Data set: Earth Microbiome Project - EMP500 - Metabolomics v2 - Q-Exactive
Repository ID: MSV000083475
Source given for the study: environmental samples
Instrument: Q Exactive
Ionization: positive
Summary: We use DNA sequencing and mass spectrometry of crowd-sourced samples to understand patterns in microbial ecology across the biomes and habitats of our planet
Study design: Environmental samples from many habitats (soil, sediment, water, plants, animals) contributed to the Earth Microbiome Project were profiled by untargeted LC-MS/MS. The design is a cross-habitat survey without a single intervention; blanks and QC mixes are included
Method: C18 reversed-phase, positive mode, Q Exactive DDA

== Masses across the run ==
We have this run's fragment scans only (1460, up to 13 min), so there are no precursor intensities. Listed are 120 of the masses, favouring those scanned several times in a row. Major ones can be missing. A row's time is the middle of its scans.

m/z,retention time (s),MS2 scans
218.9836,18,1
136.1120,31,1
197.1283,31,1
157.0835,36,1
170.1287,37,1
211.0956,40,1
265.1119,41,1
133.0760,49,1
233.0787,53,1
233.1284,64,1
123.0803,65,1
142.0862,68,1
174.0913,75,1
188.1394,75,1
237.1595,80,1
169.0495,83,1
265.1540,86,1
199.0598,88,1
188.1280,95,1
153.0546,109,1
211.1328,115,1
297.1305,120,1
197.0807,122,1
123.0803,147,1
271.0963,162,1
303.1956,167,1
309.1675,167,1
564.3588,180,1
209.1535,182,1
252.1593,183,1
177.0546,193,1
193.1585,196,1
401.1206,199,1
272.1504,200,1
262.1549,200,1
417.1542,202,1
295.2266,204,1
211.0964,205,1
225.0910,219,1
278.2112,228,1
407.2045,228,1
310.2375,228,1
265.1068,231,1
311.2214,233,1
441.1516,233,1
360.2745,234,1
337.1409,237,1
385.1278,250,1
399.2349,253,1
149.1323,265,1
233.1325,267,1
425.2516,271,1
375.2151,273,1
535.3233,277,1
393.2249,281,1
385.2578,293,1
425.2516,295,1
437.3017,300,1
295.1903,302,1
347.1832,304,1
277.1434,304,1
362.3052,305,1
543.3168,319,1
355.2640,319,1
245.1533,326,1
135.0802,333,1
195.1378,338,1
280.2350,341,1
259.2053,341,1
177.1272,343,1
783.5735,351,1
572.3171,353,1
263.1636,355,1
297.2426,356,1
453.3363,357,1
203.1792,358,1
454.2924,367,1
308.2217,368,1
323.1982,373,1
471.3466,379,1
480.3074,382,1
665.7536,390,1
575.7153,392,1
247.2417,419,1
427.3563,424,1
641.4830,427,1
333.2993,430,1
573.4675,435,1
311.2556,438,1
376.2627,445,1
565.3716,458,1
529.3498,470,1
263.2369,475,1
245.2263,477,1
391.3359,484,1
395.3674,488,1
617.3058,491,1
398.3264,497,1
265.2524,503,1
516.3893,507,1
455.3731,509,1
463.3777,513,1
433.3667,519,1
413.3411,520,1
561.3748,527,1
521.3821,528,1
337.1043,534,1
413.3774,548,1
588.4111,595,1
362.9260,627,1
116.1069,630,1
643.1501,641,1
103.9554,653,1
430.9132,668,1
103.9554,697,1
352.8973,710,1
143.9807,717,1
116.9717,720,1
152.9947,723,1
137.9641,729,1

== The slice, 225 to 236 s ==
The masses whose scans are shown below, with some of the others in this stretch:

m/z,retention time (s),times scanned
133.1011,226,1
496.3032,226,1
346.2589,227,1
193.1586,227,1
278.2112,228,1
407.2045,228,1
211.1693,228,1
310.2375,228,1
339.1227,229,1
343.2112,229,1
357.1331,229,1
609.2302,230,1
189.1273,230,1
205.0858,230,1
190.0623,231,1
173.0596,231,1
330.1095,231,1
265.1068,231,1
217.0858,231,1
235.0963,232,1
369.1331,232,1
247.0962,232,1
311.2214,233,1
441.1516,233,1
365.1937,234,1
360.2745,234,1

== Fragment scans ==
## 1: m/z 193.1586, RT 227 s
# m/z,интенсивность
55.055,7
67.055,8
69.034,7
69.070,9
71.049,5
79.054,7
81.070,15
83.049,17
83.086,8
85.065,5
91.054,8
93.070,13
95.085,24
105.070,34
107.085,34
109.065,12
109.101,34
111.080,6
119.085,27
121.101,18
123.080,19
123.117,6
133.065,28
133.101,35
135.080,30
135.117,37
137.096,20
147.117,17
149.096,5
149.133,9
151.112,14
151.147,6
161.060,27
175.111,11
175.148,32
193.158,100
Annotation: Composition C13H21O+; not identified further. Estimated probability 1.00.
Assigned peaks: 55.055 C4H7+ (C9H14O lost); 67.055 C5H7+ (C8H14O lost); 69.034 C4H5O+ (C9H16 lost); 69.070 C5H9+ (C8H12O lost); 71.049 C4H7O+ (C9H14 lost); 79.054 C6H7+ (C7H14O lost); 81.070 C6H9+ (C7H12O lost); 83.049 C5H7O+ (C8H14 lost); 83.086 C6H11+ (C7H10O lost); 85.065 C5H9O+ (C8H12 lost); 91.054 C7H7+ (C6H14O lost); 93.070 C7H9+ (C6H12O lost); 95.085 C7H11+ (C6H10O lost); 105.070 C8H9+ (C5H12O lost); 107.085 C8H11+ (C5H10O lost); 109.065 C7H9O+ (C6H12 lost); 109.101 C8H13+ (C5H8O lost); 111.080 C7H11O+ (C6H10 lost); 119.085 C9H11+ (C4H10O lost); 121.101 C9H13+ (C4H8O lost); 123.080 C8H11O+ (C5H10 lost); 123.117 C9H15+ (C4H6O lost); 133.101 C10H13+ (C3H8O lost); 135.080 C9H11O+ (C4H10 lost); 135.117 C10H15+ (C3H6O lost); 137.096 C9H13O+ (C4H8 lost); 147.117 C11H15+ (C2H6O lost); 149.096 C10H13O+ (C3H8 lost); 149.133 C11H17+ (C2H4O lost); 151.112 C10H15O+ (C3H6 lost); 151.147 C11H19+ (C2H2O lost); 175.148 C13H19+ (H2O lost); 193.158 precursor

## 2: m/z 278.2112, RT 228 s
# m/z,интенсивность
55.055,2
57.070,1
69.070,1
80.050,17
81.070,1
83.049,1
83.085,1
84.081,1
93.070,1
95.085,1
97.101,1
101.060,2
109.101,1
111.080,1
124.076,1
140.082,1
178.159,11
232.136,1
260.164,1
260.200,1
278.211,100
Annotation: Composition C17H28NO2+; not identified further. Estimated probability 0.99.
Possible structures for C17H28NO2 [M]+ (probability): 0.38 12-pyridin-1-ium-1-yldodecanoic acid, O=C(O)CCCCCCCCCCC[n+]1ccccc1; 0.62 not listed
Assigned peaks: 55.055 C4H7+; 57.070 C4H9+; 69.070 C5H9+; 80.050 C5H6N+ (C12H22O2 lost); 81.070 C6H9+ (C11H19NO2 lost); 83.049 C5H7O+ (C12H21NO lost); 83.085 C6H11+ (C11H17NO2 lost); 93.070 C7H9+ (C10H19NO2 lost); 95.085 C7H11+ (C10H17NO2 lost); 97.101 C7H13+ (C10H15NO2 lost); 101.060 C5H9O2+ (C12H19N lost); 109.101 C8H13+ (C9H15NO2 lost); 178.159 C12H20N+ (C5H8O2 lost); 260.200 C17H26NO+ (H2O lost); 278.211 precursor

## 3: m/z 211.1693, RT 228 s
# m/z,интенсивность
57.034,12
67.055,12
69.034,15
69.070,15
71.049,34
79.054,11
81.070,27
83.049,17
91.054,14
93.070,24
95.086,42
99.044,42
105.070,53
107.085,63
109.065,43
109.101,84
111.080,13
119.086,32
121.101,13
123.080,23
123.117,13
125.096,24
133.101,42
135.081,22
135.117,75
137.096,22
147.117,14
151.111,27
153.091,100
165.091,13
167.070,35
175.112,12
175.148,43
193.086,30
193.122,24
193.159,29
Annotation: Likely formula C13H22O2 ([M+H]+, ion C13H23O2+). Estimated probability 0.88.
Possible structures for C13H22O2 [M+H]+ (probability): 0.09 CC(=O)CCC=C(C)CCC(=O)C(C)C (in silico); 0.07 C=C1CCC(O)C(C)(C)C1CCC(C)=O; 0.04 4-(4-hydroxy-2,6,6-trimethylcyclohexen-1-yl)butan-2-one, CC(=O)CCC1=C(C)CC(O)CC1(C)C; 0.80 not listed
Assigned peaks: 57.034 C3H5O+ (C10H18O lost); 67.055 C5H7+ (C8H16O2 lost); 69.034 C4H5O+ (C9H18O lost); 69.070 C5H9+ (C8H14O2 lost); 71.049 C4H7O+ (C9H16O lost); 79.054 C6H7+ (C7H16O2 lost); 81.070 C6H9+ (C7H14O2 lost); 83.049 C5H7O+ (C8H16O lost); 91.054 C7H7+; 93.070 C7H9+ (C6H14O2 lost); 95.086 C7H11+ (C6H12O2 lost); 99.044 C5H7O2+ (C8H16 lost); 105.070 C8H9+; 107.085 C8H11+ (C5H12O2 lost); 109.065 C7H9O+ (C6H14O lost); 109.101 C8H13+ (C5H10O2 lost); 111.080 C7H11O+ (C6H12O lost); 121.101 C9H13+ (C4H10O2 lost); 123.080 C8H11O+ (C5H12O lost); 123.117 C9H15+ (C4H8O2 lost); 125.096 C8H13O+ (C5H10O lost); 133.101 C10H13+; 135.117 C10H15+ (C3H8O2 lost); 137.096 C9H13O+ (C4H10O lost); 147.117 C11H15+; 151.111 C10H15O+ (C3H8O lost); 153.091 C9H13O2+ (C4H10 lost); 175.148 C13H19+ (2 H2O lost); 193.159 C13H21O+ (H2O lost)

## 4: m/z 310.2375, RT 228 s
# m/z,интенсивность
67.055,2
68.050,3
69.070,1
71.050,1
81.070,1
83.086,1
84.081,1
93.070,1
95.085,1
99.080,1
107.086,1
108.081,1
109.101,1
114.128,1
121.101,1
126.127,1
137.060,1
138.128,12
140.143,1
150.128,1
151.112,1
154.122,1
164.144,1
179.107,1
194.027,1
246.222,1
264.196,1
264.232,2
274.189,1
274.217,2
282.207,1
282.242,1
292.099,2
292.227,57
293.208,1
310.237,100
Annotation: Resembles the [M+H]+ spectrum of FA 18:3;O2 (m/z 311.2217); the precursor differs by +HN -O. Formula C18H31NO3, [M+H]+. The formula is firmer than the structure.
Assigned peaks: 81.070 C6H9+; 83.086 C6H11+; 93.070 C7H9+; 95.085 C7H11+; 99.080 C6H11O+; 107.086 C8H11+; 109.101 C8H13+; 150.128 C10H16N+ (C8H16O3 lost); 151.112 C10H15O+ (C8H17NO2 lost); 164.144 C11H18N+ (C7H14O3 lost); 246.222 C17H28N+ (CH2O2 + H2O lost); 264.232 C17H30NO+ (CH2O2 lost); 274.217 C18H28NO+ (2 H2O lost); 292.227 C18H30NO2+ (H2O lost); 310.237 precursor

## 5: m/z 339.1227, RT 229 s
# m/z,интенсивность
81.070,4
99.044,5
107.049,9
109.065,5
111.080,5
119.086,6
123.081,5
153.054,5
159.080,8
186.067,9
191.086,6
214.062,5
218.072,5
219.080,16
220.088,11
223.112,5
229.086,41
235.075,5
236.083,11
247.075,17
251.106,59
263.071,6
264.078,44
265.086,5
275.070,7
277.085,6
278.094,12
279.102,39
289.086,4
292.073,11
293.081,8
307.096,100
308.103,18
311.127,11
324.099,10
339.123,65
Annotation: Composition C20H19O5+; not identified further. Estimated probability 1.00.
Assigned peaks: 81.070 C6H9+; 99.044 C5H7O2+; 107.049 C7H7O+; 109.065 C7H9O+; 111.080 C7H11O+; 119.086 C9H11+; 123.081 C8H11O+; 153.054 C8H9O3+ (C12H10O2 lost); 159.080 C11H11O+ (C9H8O4 lost); 219.080 C16H11O+ (C4H8O4 lost); 220.088 C16H12O+•; 223.112 C16H15O+ (C4H4O4 lost); 229.086 C14H13O3+ (C6H6O2 lost); 235.075 C16H11O2+ (C4H8O3 lost); 236.083 C16H12O2+•; 247.075 C17H11O2+ (C3H8O3 lost); 251.106 C17H15O2+ (C3H4O3 lost); 263.071 C17H11O3+ (C3H8O2 lost); 264.078 C17H12O3+•; 265.086 C17H13O3+ (C3H6O2 lost); 275.070 C18H11O3+; 277.085 C18H13O3+ (C2H6O2 lost); 278.094 C18H14O3+•; 279.102 C18H15O3+ (C2H4O2 lost); 289.086 C19H13O3+; 292.073 C18H12O4+•; 293.081 C18H13O4+ (C2H6O lost); 307.096 C19H15O4+ (CH4O lost); 308.103 C19H16O4+•; 311.127 C19H19O4+ (CO lost); 324.099 C19H16O5+•; 339.123 precursor

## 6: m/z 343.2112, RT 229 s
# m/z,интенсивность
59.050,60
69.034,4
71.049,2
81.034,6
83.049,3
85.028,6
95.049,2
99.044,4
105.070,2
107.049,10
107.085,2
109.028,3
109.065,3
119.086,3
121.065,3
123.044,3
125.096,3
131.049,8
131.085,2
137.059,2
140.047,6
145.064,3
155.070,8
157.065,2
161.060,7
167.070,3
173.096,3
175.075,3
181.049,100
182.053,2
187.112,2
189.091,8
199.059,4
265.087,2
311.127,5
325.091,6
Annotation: Best ion formula, uncertain: C18H31O6+. This ion alone may not settle the call. Estimated probability 0.89.
Assigned peaks: 59.050 C3H7O+; 69.034 C4H5O+; 81.034 C5H5O+; 85.028 C4H5O2+; 107.049 C7H7O+; 131.049 C9H7O+; 155.070 C8H11O3+ (C10H20O3 lost); 161.060 C10H9O2+; 181.049 C9H9O4+; 199.059 C9H11O5+ (C9H20O lost)

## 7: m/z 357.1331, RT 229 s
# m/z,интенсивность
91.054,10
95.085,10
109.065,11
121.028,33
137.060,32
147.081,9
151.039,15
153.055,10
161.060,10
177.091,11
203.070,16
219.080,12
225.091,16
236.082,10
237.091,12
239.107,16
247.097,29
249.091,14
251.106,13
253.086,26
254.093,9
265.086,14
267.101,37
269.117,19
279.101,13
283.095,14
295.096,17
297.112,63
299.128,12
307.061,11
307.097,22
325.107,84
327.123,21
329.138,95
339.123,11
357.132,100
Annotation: Composition C20H21O6+; not identified further. Estimated probability 0.99.
Assigned peaks: 91.054 C7H7+; 95.085 C7H11+; 109.065 C7H9O+; 121.028 C7H5O2+; 137.060 C8H9O2+; 147.081 C10H11O+; 151.039 C8H7O3+; 153.055 C8H9O3+; 161.060 C10H9O2+ (C10H12O4 lost); 177.091 C11H13O2+ (C9H8O4 lost); 203.070 C12H11O3+ (C8H10O3 lost); 219.080 C16H11O+ (C4H10O5 lost); 225.091 C15H13O2+ (C5H8O4 lost); 236.082 C16H12O2+•; 237.091 C16H13O2+ (C4H8O4 lost); 239.107 C16H15O2+ (C4H6O4 lost); 247.097 C14H15O4+ (C6H6O2 lost); 249.091 C17H13O2+ (C3H8O4 lost); 251.106 C17H15O2+ (C3H6O4 lost); 253.086 C16H13O3+ (C4H8O3 lost); 265.086 C17H13O3+ (C3H8O3 lost); 267.101 C17H15O3+ (C3H6O3 lost); 269.117 C17H17O3+ (C3H4O3 lost); 279.101 C18H15O3+ (C2H6O3 lost); 295.096 C18H15O4+ (C2H6O2 lost); 297.112 C18H17O4+ (C2H4O2 lost); 299.128 C18H19O4+ (C2H2O2 lost); 307.097 C19H15O4+; 325.107 C19H17O5+ (CH4O lost); 327.123 C19H19O5+ (CH2O lost); 329.138 C19H21O5+ (CO lost); 339.123 C20H19O5+ (H2O lost); 357.132 precursor

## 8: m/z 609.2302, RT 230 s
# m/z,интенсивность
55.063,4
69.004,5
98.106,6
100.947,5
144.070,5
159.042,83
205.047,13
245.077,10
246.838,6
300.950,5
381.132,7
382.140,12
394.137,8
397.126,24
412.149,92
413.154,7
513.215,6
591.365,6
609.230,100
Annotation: [M+Na]+ of C31H38O11; a weak lead is COc1cc(CC2COC(c3cc(OC)c(OC(CO)C(O)c4ccc(O)c(OC)c4)c(OC)c3)C2CO)ccc1O or something close to it. Estimated probability 0.51.
Possible structures for C31H38O11 [M+Na]+ (probability): 0.25 COc1cc(CC2COC(c3cc(OC)c(OC(CO)C(O)c4ccc(O)c(OC)c4)c(OC)c3)C2CO)ccc1O; 0.24 COc1cc(C(O)C(CO)Oc2c(OC)cc(C3Oc4c(OC)cc(CCCO)cc4C3CO)cc2OC)ccc1O; 0.51 not listed
Assigned peaks: 159.042 C8H8NaO2+; 205.047 C9H10NaO4+; 381.132 C22H21O6+; 382.140 C22H22O6+•; 397.126 C20H22NaO7+; 412.149 C21H25NaO7+•; 609.230 precursor

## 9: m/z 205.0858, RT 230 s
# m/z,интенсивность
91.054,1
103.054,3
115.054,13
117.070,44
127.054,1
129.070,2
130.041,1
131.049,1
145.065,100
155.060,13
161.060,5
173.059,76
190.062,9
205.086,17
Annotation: Level 3: related to the [M+H-H2O]+ ion of Sinapyl alcohol, COc1cc(C=CCO)cc(OC)c1O, with +C (+12.0000 Da). That gives C12H13O3+.
Assigned peaks: 91.054 C7H7+ (C5H6O3 lost); 103.054 C8H7+ (C4H6O3 lost); 115.054 C9H7+ (C3H6O3 lost); 117.070 C9H9+ (C3H4O3 lost); 127.054 C10H7+ (C2H6O3 lost); 131.049 C9H7O+ (C3H6O2 lost); 145.065 C10H9O+ (C2H4O2 lost); 161.060 C10H9O2+ (C2H4O lost); 173.059 C11H9O2+ (CH4O lost); 205.086 precursor

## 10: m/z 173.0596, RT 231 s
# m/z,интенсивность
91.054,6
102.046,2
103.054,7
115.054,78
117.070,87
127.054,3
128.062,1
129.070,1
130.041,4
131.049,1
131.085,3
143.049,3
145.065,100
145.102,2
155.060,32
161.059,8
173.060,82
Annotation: Composition C11H9O2+; not identified further. Estimated probability 1.00.
Assigned peaks: 91.054 C7H7+ (C4H2O2 lost); 103.054 C8H7+ (C3H2O2 lost); 115.054 C9H7+ (C2H2O2 lost); 117.070 C9H9+ (C2O2 lost); 145.065 C10H9O+ (CO lost); 173.060 precursor

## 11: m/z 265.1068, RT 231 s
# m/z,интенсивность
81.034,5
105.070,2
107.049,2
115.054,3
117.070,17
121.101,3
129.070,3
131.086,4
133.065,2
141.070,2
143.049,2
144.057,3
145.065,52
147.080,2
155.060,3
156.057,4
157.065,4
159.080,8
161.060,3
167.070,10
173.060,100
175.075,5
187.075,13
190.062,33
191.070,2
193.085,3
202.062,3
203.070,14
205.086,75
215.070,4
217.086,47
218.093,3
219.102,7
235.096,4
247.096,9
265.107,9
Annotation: Composition C14H17O5+; not identified further. Estimated probability 1.00.
Assigned peaks: 81.034 C5H5O+ (C9H12O4 lost); 117.070 C9H9+ (C5H8O5 lost); 145.065 C10H9O+ (C4H8O4 lost); 159.080 C11H11O+ (C3H6O4 lost); 167.070 C9H11O3+ (C5H6O2 lost); 173.060 C11H9O2+ (C3H8O3 lost); 175.075 C11H11O2+ (C3H6O3 lost); 187.075 C12H11O2+ (C2H6O3 lost); 190.062 C11H10O3+•; 203.070 C12H11O3+ (C2H6O2 lost); 205.086 C12H13O3+ (C2H4O2 lost); 217.086 C13H13O3+ (CH4O2 lost); 219.102 C13H15O3+ (CH2O2 lost); 247.096 C14H15O4+ (H2O lost); 265.107 precursor

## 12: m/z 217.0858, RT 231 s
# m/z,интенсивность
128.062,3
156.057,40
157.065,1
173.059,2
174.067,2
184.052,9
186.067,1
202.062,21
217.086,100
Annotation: Composition C13H13O3+; not identified further. Estimated probability 1.00.
Assigned peaks: 156.057 C11H8O+•; 173.059 C11H9O2+ (C2H4O lost); 184.052 C12H8O2+•; 202.062 C12H10O3+•; 217.086 precursor

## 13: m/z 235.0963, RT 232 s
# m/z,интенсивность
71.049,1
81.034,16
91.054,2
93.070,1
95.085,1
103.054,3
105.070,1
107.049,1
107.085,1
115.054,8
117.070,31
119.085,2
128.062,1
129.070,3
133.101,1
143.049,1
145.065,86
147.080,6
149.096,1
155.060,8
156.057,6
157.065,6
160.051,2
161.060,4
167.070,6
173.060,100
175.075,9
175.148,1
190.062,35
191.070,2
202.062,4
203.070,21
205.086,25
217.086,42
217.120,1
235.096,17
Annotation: Likely formula C13H14O4 ([M+H]+, ion C13H15O4+). Estimated probability 0.75.
Assigned peaks: 81.034 C5H5O+ (C8H10O3 lost); 115.054 C9H7+ (C4H8O4 lost); 117.070 C9H9+ (C4H6O4 lost); 145.065 C10H9O+ (C3H6O3 lost); 147.080 C10H11O+ (C3H4O3 lost); 157.065 C11H9O+ (C2H6O3 lost); 167.070 C9H11O3+ (C4H4O lost); 173.060 C11H9O2+ (C2H6O2 lost); 175.075 C11H11O2+ (C2H4O2 lost); 190.062 C11H10O3+•; 203.070 C12H11O3+ (CH4O lost); 205.086 C12H13O3+ (CH2O lost); 217.086 C13H13O3+ (H2O lost); 235.096 precursor

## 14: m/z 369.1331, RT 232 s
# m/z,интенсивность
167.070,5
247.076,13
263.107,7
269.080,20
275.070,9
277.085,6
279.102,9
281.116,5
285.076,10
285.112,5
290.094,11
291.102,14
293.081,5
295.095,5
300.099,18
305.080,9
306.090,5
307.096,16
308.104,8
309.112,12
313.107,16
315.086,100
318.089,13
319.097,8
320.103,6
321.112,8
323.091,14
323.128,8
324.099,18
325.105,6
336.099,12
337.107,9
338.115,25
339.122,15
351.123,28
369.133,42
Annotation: Composition C21H21O6+; not identified further. Estimated probability 0.99.
Assigned peaks: 167.070 C9H11O3+; 247.076 C17H11O2+ (C4H10O4 lost); 263.107 C18H15O2+ (C3H6O4 lost); 269.080 C16H13O4+ (C5H8O2 lost); 275.070 C18H11O3+; 277.085 C18H13O3+ (C3H8O3 lost); 279.102 C18H15O3+ (C3H6O3 lost); 281.116 C18H17O3+ (C3H4O3 lost); 285.076 C16H13O5+ (C5H8O lost); 285.112 C17H17O4+ (C4H4O2 lost); 290.094 C19H14O3+•; 291.102 C19H15O3+ (C2H6O3 lost); 293.081 C18H13O4+ (C3H8O2 lost); 300.099 C17H16O5+•; 305.080 C19H13O4+; 307.096 C19H15O4+ (C2H6O2 lost); 309.112 C19H17O4+ (C2H4O2 lost); 313.107 C18H17O5+ (C3H4O lost); 315.086 C17H15O6+ (C4H6 lost); 318.089 C20H14O4+•; 319.097 C20H15O4+; 321.112 C20H17O4+ (CH4O2 lost); 323.091 C19H15O5+ (C2H6O lost); 323.128 C20H19O4+ (CH2O2 lost); 324.099 C19H16O5+•; 336.099 C20H16O5+•; 337.107 C20H17O5+ (CH4O lost); 338.115 C20H18O5+•; 339.122 C20H19O5+ (CH2O lost); 351.123 C21H19O5+ (H2O lost); 369.133 precursor

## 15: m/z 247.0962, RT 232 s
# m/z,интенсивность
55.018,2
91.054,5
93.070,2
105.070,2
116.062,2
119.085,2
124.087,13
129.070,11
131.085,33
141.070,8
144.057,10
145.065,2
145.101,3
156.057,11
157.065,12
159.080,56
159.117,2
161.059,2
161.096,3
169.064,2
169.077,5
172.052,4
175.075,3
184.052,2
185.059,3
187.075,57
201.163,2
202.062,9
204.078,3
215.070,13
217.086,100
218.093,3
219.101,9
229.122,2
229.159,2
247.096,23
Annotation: Composition C14H15O4+; not identified further. This ion alone may not settle the call. Estimated probability 0.95.
Assigned peaks: 91.054 C7H7+ (C7H8O4 lost); 129.070 C10H9+ (C4H6O4 lost); 131.085 C10H11+ (C4H4O4 lost); 141.070 C11H9+ (C3H6O4 lost); 156.057 C11H8O+•; 157.065 C11H9O+ (C3H6O3 lost); 159.080 C11H11O+ (C3H4O3 lost); 187.075 C12H11O2+ (C2H4O2 lost); 215.070 C13H11O3+ (CH4O lost); 217.086 C13H13O3+ (CH2O lost); 219.101 C13H15O3+ (CO lost); 247.096 precursor

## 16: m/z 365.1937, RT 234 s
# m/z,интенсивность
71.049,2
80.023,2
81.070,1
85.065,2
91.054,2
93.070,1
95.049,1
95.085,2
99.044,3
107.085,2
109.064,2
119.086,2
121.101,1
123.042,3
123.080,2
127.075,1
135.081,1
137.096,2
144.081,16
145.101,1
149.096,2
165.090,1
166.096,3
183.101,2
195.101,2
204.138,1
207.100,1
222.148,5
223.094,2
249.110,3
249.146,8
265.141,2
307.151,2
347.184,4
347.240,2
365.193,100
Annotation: Likely formula C18H30O6 ([M+Na]+, ion C18H30NaO6+). A better scan would help confirm this. Estimated probability 0.85.
Assigned peaks: 71.049 C4H7O+; 81.070 C6H9+; 85.065 C5H9O+; 91.054 C7H7+; 93.070 C7H9+; 95.049 C6H7O+; 95.085 C7H11+; 99.044 C5H7O2+; 107.085 C8H11+; 109.064 C7H9O+; 119.086 C9H11+; 121.101 C9H13+; 123.042 C5H8NaO2+; 123.080 C8H11O+; 127.075 C7H11O2+; 135.081 C9H11O+; 137.096 C9H13O+; 145.101 C11H13+; 149.096 C10H13O+; 165.090 C10H13O2+; 183.101 C10H15O3+ (C8H15NaO3 lost); 195.101 C11H15O3+ (C7H15NaO3 lost); 223.094 C10H16NaO4+ (C8H14O2 lost); 249.110 C12H18NaO4+ (C6H12O2 lost); 249.146 C13H22NaO3+ (C5H8O3 lost); 265.141 C13H22NaO4+ (C5H8O2 lost); 307.151 C15H24NaO5+ (C3H6O lost); 365.193 precursor

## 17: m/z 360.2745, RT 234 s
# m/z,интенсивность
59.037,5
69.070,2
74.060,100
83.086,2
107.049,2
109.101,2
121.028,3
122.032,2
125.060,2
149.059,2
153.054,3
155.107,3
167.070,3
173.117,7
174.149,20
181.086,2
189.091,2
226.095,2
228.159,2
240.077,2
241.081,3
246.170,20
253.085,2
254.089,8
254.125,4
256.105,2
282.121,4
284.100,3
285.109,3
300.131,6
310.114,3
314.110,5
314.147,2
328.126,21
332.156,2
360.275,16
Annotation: Best ion formula, uncertain: C19H38NO5+. A better scan would help confirm this. Estimated probability 0.86.
Assigned peaks: 74.060 C3H8NO+; 173.117 C9H17O3+ (C10H21NO2 lost); 174.149 C9H20NO2+ (C10H18O3 lost); 246.170 C12H24NO4+ (C7H14O lost); 360.275 precursor

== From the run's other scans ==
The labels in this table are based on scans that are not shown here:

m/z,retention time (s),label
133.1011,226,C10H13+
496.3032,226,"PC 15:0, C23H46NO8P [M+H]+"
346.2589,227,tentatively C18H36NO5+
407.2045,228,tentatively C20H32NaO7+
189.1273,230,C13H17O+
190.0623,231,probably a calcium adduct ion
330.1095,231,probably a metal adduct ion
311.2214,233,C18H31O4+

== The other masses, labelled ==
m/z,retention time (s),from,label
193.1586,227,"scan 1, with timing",probably [M+H-H2O]+ of the molecule that gives 211.1693 (C13H22O2)
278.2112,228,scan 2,C17H28NO2+
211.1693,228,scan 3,probably C13H22O2 [M+H]+
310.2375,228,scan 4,probably C18H31NO3 [M+H]+
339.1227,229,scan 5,C20H19O5+
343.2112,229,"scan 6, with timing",probably [M+H]+ of the molecule that gives 365.1937 (C18H30O6)
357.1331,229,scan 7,C20H21O6+
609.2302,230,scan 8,"tentatively COc1cc(CC2COC(c3cc(OC)c(OC(CO)C(O)c4ccc(O)c(OC)c4)c(OC)c3)C2CO)ccc1O or an isomer, C31H38O11 [M+Na]+"
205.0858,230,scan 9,C12H13O3+
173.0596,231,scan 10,C11H9O2+
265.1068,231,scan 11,C14H17O5+
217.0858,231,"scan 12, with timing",probably [M+H-H2O]+ of the molecule that gives 235.0963 (C13H14O4)
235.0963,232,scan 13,probably C13H14O4 [M+H]+
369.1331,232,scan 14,C21H21O6+
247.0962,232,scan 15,probably C14H15O4+
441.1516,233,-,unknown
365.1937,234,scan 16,probably C18H30O6 [M+Na]+
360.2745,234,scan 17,tentatively C19H38NO5+

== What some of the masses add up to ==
- At 228 s, 2 masses probably come from one molecule, C13H22O2: 211.1693 [M+H]+ and 193.1586 [M+H-H2O]+.
- At 232 s, 2 masses probably come from one molecule, C13H14O4: 235.0963 [M+H]+ and 217.0858 [M+H-H2O]+.
- At 234 s, 2 masses probably come from one molecule, C18H30O6: 365.1937 [M+Na]+ and 343.2112 [M+H]+.